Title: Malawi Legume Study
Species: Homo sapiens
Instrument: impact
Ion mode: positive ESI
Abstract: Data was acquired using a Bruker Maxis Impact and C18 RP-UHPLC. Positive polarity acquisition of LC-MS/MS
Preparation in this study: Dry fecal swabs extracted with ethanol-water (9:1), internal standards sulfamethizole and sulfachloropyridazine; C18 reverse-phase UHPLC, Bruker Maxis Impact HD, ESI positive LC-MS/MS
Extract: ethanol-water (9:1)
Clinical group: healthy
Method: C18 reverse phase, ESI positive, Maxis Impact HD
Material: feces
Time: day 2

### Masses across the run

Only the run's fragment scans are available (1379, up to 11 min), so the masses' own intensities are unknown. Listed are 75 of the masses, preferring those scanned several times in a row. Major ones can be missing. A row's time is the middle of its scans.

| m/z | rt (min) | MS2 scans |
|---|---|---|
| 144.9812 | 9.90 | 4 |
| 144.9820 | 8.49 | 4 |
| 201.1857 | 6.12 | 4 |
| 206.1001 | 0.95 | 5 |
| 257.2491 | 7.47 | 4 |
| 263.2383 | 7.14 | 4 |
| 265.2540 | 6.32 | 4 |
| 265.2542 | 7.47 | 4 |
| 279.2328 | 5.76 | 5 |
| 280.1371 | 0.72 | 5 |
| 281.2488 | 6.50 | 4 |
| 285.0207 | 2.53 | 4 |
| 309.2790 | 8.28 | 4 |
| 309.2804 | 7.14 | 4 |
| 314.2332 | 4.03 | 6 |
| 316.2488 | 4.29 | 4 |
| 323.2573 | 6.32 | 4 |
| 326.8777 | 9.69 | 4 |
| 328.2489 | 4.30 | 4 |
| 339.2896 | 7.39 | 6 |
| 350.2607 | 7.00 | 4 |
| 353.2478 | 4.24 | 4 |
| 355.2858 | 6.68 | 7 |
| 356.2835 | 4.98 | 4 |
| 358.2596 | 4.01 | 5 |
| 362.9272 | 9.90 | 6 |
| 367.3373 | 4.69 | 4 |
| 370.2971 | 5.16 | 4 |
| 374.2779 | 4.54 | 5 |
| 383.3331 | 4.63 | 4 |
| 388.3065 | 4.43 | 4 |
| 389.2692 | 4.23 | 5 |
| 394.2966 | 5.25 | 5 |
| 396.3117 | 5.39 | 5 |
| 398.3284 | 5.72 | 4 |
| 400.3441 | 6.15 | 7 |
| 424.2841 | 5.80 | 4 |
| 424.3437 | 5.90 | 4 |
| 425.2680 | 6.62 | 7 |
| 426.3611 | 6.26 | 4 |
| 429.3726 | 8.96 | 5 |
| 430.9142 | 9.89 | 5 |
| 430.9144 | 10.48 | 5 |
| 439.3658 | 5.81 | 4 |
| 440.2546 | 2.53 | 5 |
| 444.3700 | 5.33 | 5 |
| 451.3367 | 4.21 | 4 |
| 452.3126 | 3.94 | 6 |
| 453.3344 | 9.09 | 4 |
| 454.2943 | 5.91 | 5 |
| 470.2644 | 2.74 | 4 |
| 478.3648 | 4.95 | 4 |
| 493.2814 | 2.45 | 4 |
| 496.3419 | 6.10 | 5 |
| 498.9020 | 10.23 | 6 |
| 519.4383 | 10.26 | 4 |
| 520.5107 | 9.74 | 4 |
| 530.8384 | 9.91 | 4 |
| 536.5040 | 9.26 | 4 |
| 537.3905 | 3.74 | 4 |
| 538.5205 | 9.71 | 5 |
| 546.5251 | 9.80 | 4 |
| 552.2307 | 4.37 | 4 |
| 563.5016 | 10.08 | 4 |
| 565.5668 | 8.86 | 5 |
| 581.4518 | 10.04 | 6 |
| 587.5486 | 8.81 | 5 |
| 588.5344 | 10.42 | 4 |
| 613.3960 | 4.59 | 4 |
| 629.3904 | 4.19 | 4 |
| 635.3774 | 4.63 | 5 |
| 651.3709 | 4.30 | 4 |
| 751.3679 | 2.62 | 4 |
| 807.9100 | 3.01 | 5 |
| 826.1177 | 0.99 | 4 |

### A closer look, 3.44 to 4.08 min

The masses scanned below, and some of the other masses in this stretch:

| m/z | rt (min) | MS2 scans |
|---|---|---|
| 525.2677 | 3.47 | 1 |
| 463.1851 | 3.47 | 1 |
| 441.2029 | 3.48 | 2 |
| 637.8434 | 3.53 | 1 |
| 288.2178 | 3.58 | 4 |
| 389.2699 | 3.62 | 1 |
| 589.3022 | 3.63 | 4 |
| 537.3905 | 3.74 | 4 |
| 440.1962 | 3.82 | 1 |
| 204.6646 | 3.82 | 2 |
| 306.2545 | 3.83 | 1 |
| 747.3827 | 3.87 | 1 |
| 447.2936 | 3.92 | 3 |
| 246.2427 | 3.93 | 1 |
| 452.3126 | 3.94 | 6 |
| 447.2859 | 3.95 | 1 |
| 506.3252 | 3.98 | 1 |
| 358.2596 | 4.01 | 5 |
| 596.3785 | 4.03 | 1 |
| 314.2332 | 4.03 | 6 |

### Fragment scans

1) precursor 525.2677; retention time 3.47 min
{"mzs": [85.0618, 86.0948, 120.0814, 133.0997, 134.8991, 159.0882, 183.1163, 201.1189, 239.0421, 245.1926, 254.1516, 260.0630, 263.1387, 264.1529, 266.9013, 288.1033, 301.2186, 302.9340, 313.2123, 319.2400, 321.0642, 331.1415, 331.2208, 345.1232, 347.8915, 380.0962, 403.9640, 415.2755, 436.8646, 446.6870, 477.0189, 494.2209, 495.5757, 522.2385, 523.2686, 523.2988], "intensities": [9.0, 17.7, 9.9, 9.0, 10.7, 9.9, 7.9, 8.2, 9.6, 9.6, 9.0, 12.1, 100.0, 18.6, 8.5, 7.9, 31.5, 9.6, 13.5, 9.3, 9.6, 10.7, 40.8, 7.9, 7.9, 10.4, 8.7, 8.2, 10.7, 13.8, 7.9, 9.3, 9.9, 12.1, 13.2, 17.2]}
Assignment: Possibly a dimer of the ion at 263.1387. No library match. No confident formula. Low-mass fragments fit 120.0814 C8H10N+, 86.0948 C5H12N+. Possible markers: 86.0948 (leucine or isoleucine immonium).

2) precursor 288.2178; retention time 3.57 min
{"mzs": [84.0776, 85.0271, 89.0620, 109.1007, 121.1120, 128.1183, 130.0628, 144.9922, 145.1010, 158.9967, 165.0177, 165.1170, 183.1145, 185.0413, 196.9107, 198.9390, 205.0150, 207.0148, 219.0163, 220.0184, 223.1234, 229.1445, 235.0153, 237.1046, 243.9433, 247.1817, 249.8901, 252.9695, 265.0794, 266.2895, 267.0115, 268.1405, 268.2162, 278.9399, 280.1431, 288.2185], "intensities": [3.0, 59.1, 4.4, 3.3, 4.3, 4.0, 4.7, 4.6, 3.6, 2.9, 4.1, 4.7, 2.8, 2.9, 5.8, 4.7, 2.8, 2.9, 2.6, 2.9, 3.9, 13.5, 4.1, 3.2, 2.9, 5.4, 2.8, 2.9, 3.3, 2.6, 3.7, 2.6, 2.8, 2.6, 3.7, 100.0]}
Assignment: Composition C15H30NO4+; not identified further. Class: Fatty Acyls.
Peak formulas, by exact mass:
  85.0271 C4H5O2+
  109.1007 C8H13+ (C7H17NO4 lost)
  145.1010 C11H13+
  229.1445 C12H21O4+ (C3H9N lost)
  288.2185 C15H30NO4+ (precursor)

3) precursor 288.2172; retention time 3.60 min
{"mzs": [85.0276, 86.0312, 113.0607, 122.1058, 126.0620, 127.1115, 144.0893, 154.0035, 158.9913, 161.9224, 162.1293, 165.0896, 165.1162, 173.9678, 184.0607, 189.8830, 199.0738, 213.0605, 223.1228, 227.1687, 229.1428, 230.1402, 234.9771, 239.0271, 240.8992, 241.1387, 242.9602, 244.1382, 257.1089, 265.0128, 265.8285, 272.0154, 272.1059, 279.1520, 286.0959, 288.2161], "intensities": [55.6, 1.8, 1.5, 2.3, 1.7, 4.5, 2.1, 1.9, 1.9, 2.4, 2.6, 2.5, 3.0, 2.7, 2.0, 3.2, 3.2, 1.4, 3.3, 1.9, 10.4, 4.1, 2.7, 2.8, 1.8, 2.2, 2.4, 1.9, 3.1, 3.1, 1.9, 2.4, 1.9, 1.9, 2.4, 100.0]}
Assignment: Composition C15H30NO4+; not identified further. Class: Fatty Acyls.
Peak formulas, by exact mass:
  85.0276 C4H5O2+
  127.1115 C8H15O+ (C7H15NO3 lost)
  229.1428 C12H21O4+ (C3H9N lost)
  230.1402 C11H20NO4+ (C4H10 lost)
  288.2161 C15H30NO4+ (precursor)

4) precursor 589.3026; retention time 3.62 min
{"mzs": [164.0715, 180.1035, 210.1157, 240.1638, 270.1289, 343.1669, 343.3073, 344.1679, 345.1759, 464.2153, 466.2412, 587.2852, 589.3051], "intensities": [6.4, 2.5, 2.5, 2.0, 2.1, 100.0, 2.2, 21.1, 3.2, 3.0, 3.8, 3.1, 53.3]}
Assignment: C33H41N4O6+; most likely C33H40N4O6 as [M+H]+. No structure assigned. Class: Tetrapyrroles and derivatives.
Candidates for C33H40N4O6 [M+H]+, with the chance of each:
  0.42 C=CC1=C(C)C(CC2=NC(=Cc3[nH]c(CC4NC(=O)C(C)=C4CC)c(C)c3CCC(=O)O)C(CCC(=O)O)=C2C)NC1=O
  0.58 something else
Peak formulas, by exact mass:
  164.0715 C9H10NO2+
  589.3051 C33H41N4O6+ (precursor)

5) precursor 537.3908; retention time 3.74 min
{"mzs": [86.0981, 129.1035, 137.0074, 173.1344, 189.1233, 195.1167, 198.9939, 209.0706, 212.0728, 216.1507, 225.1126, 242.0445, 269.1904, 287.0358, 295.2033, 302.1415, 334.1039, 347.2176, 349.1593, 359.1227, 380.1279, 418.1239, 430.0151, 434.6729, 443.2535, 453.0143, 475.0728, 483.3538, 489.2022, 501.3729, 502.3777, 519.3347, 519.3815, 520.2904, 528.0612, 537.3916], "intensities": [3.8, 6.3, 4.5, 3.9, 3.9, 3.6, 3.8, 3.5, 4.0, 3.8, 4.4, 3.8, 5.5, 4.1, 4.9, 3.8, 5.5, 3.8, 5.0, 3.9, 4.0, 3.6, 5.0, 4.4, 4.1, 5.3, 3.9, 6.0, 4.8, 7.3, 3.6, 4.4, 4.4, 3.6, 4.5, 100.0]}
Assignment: Composition C30H53N2O6+; not identified further. This scan alone may not settle the call.

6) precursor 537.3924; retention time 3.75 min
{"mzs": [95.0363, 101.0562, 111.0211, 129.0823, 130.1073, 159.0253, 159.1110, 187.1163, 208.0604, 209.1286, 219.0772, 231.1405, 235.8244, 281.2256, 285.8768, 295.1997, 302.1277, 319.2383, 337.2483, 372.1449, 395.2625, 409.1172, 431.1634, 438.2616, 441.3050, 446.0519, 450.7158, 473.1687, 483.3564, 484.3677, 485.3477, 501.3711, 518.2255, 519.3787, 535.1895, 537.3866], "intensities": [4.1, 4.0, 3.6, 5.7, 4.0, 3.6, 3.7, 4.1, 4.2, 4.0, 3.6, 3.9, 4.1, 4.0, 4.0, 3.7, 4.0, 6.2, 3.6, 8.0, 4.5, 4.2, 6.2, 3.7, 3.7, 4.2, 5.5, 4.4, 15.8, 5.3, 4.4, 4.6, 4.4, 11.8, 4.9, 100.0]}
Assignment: Composition C30H53N2O6+; not identified further. This scan alone may not settle the call.

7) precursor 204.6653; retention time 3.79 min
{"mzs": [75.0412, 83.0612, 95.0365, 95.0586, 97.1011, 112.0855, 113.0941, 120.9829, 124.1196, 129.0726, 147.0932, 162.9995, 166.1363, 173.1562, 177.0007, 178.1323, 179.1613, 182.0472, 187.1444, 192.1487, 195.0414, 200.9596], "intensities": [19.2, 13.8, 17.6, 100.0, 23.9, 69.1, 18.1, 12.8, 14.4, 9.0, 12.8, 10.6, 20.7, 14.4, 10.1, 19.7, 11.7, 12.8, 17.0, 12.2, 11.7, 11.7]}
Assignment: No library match. No confident formula.

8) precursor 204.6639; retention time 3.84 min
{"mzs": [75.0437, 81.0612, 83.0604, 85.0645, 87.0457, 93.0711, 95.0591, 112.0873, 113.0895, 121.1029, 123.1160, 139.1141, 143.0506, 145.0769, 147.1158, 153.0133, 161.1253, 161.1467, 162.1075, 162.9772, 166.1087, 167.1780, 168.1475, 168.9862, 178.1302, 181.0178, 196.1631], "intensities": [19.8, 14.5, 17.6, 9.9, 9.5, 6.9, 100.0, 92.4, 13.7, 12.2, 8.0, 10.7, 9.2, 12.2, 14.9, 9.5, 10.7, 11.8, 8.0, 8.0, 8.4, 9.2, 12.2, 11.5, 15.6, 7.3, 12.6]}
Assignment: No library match. No confident formula.

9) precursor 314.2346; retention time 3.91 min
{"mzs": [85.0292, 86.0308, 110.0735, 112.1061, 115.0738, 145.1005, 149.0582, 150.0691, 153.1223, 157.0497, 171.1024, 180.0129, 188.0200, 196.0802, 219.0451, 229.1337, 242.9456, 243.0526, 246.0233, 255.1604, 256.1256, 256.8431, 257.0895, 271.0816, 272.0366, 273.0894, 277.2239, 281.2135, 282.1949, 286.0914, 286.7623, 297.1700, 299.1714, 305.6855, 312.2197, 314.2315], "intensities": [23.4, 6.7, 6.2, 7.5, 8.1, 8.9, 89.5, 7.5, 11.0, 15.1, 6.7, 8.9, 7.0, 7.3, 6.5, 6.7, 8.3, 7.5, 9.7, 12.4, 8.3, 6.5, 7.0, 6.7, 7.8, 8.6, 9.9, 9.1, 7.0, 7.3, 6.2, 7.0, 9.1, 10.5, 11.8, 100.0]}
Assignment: Best ion formula, uncertain: C17H32NO4+. Class: Fatty Acyls. This scan alone may not settle the call.
Peak formulas, by exact mass:
  85.0292 C4H5O2+
  115.0738 C6H11O2+ (C11H21NO2 lost)
  145.1005 C11H13+
  149.0582 C9H9O2+
  157.0497 C7H9O4+ (C10H23N lost)
  171.1024 C9H15O3+ (C8H17NO lost)
  255.1604 C14H23O4+ (C3H9N lost)
  314.2315 C17H32NO4+ (precursor)

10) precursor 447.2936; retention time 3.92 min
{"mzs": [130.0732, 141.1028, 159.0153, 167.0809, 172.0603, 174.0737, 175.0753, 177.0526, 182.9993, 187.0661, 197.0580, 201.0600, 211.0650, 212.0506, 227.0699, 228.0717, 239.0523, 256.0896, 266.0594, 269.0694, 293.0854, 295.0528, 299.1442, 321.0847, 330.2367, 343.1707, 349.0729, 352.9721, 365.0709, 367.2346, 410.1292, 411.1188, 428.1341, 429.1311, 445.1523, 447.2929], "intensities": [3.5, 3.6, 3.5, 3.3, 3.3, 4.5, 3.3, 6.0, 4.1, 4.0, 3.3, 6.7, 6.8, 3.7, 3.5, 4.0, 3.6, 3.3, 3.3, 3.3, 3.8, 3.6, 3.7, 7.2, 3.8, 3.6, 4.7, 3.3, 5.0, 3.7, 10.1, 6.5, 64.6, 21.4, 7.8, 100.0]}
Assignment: Best ion formula, uncertain: C21H44NaO8+. Another ion of the same compound would help confirm this.

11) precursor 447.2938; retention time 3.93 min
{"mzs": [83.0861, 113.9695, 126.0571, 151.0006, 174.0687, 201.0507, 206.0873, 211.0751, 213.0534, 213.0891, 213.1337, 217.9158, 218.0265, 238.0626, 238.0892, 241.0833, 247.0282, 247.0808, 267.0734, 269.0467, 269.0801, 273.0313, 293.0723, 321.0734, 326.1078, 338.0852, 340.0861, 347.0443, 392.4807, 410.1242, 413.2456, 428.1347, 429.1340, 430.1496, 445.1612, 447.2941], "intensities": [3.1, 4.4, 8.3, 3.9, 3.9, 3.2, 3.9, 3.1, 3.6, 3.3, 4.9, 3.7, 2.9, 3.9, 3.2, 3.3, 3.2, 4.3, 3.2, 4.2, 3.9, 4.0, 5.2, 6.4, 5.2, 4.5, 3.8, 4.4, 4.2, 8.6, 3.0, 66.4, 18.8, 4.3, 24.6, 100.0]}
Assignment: Best ion formula, uncertain: C21H44NaO8+. Another ion of the same compound would help confirm this.

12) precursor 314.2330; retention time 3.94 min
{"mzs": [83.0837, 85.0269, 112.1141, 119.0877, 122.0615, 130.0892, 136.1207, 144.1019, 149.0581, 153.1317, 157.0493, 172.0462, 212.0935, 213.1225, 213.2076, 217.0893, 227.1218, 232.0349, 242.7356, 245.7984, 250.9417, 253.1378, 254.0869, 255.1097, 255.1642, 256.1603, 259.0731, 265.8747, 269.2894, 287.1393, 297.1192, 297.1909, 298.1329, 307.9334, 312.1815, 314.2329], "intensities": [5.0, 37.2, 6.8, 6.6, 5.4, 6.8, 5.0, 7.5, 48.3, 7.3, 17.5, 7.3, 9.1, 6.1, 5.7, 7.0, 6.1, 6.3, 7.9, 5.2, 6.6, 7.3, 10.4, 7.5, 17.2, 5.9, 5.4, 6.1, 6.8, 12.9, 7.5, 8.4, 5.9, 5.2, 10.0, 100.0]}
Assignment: Best ion formula, uncertain: C17H32NO4+.

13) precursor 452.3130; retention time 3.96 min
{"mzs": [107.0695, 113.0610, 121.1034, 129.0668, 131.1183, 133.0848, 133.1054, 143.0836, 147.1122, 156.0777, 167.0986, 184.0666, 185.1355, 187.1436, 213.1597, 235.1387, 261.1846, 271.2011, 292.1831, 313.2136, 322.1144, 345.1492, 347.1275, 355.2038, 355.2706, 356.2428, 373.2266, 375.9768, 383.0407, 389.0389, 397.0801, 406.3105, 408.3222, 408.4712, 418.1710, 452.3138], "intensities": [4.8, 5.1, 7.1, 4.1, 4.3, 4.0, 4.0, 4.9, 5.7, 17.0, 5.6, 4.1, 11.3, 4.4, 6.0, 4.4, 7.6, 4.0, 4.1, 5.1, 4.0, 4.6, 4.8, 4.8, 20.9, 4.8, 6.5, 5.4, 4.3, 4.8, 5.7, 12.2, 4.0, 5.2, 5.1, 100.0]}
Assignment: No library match. No confident formula. Mass differences fit CO2 to 408.3222. Low-mass fragments fit 113.0610 C6H9O2+, 107.0695 C4H11O3+.

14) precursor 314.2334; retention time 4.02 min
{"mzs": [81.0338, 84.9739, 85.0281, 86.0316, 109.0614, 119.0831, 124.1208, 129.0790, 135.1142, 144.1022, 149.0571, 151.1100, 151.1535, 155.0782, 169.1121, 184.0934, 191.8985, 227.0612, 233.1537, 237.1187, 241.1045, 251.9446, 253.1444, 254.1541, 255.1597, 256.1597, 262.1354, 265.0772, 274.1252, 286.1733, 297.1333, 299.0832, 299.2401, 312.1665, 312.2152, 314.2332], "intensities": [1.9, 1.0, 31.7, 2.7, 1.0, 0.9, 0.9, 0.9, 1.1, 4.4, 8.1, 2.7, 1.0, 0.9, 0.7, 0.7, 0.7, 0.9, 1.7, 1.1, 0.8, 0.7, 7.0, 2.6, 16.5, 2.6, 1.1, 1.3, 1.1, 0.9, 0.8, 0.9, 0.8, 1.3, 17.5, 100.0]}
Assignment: Fragments are those of a acylcarnitine. Mass fits CAR 10:1, C17H31NO4, as [M+H]+.
Peak formulas, by exact mass:
  81.0338 C5H5O+
  85.0281 C4H5O2+
  144.1022 C7H14NO2+ (C10H18O2 lost)
  151.1100 C10H15O+ (C7H17NO3 lost)
  233.1537 C15H21O2+
  255.1597 C14H23O4+ (C3H9N lost)
  314.2332 C17H32NO4+ (precursor)

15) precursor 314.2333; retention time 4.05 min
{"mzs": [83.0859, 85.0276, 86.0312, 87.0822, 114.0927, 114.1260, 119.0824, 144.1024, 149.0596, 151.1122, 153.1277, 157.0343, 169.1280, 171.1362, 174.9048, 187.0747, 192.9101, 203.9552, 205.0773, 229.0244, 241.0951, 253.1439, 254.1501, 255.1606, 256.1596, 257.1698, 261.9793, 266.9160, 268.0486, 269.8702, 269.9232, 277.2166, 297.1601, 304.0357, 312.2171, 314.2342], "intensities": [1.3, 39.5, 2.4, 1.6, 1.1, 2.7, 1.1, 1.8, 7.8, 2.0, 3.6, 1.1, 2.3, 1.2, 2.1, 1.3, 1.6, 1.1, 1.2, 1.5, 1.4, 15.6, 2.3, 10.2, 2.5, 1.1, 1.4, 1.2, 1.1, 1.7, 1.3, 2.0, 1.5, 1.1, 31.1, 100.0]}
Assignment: Level 3: CAR 10:1 | C17H31NO4 | [M+H]+. The chain is known only by its carbons and double bonds.
Peak formulas, by exact mass:
  85.0276 C4H5O2+
  114.1260 C7H16N+
  144.1024 C7H14NO2+ (C10H18O2 lost)
  149.0596 C9H9O2+
  151.1122 C10H15O+ (C7H17NO3 lost)
  153.1277 C10H17O+ (C7H15NO3 lost)
  255.1606 C14H23O4+ (C3H9N lost)
  314.2342 C17H32NO4+ (precursor)

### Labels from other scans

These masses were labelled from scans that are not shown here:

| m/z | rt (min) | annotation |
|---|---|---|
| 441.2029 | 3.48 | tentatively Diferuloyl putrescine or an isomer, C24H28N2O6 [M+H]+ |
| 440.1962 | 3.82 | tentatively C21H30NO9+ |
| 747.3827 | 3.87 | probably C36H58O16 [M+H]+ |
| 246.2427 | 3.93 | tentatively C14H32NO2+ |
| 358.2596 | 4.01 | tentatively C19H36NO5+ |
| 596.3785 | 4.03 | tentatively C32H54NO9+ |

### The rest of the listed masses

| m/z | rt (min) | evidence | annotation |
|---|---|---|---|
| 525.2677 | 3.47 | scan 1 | unknown |
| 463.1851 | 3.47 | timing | probably [M+Na]+ of the molecule that gives 441.2029 (tentatively Diferuloyl putrescine or an isomer) |
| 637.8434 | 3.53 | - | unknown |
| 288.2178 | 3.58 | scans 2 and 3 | C15H30NO4+ |
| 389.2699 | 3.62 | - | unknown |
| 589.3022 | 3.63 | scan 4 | probably C33H40N4O6 [M+H]+ |
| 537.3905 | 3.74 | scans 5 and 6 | probably C30H53N2O6+ |
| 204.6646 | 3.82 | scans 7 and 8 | unknown |
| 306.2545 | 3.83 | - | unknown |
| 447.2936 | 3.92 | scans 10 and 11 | tentatively C21H44NaO8+ |
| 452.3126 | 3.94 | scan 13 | unknown |
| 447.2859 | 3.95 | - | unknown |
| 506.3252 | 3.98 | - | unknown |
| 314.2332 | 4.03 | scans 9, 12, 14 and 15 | CAR 10:1, C17H31NO4 [M+H]+ |

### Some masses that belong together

- At 3.48 min, 2 masses probably come from one molecule, tentatively Diferuloyl putrescine or an isomer (C24H28N2O6): 441.2029 [M+H]+ and 463.1851 [M+Na]+.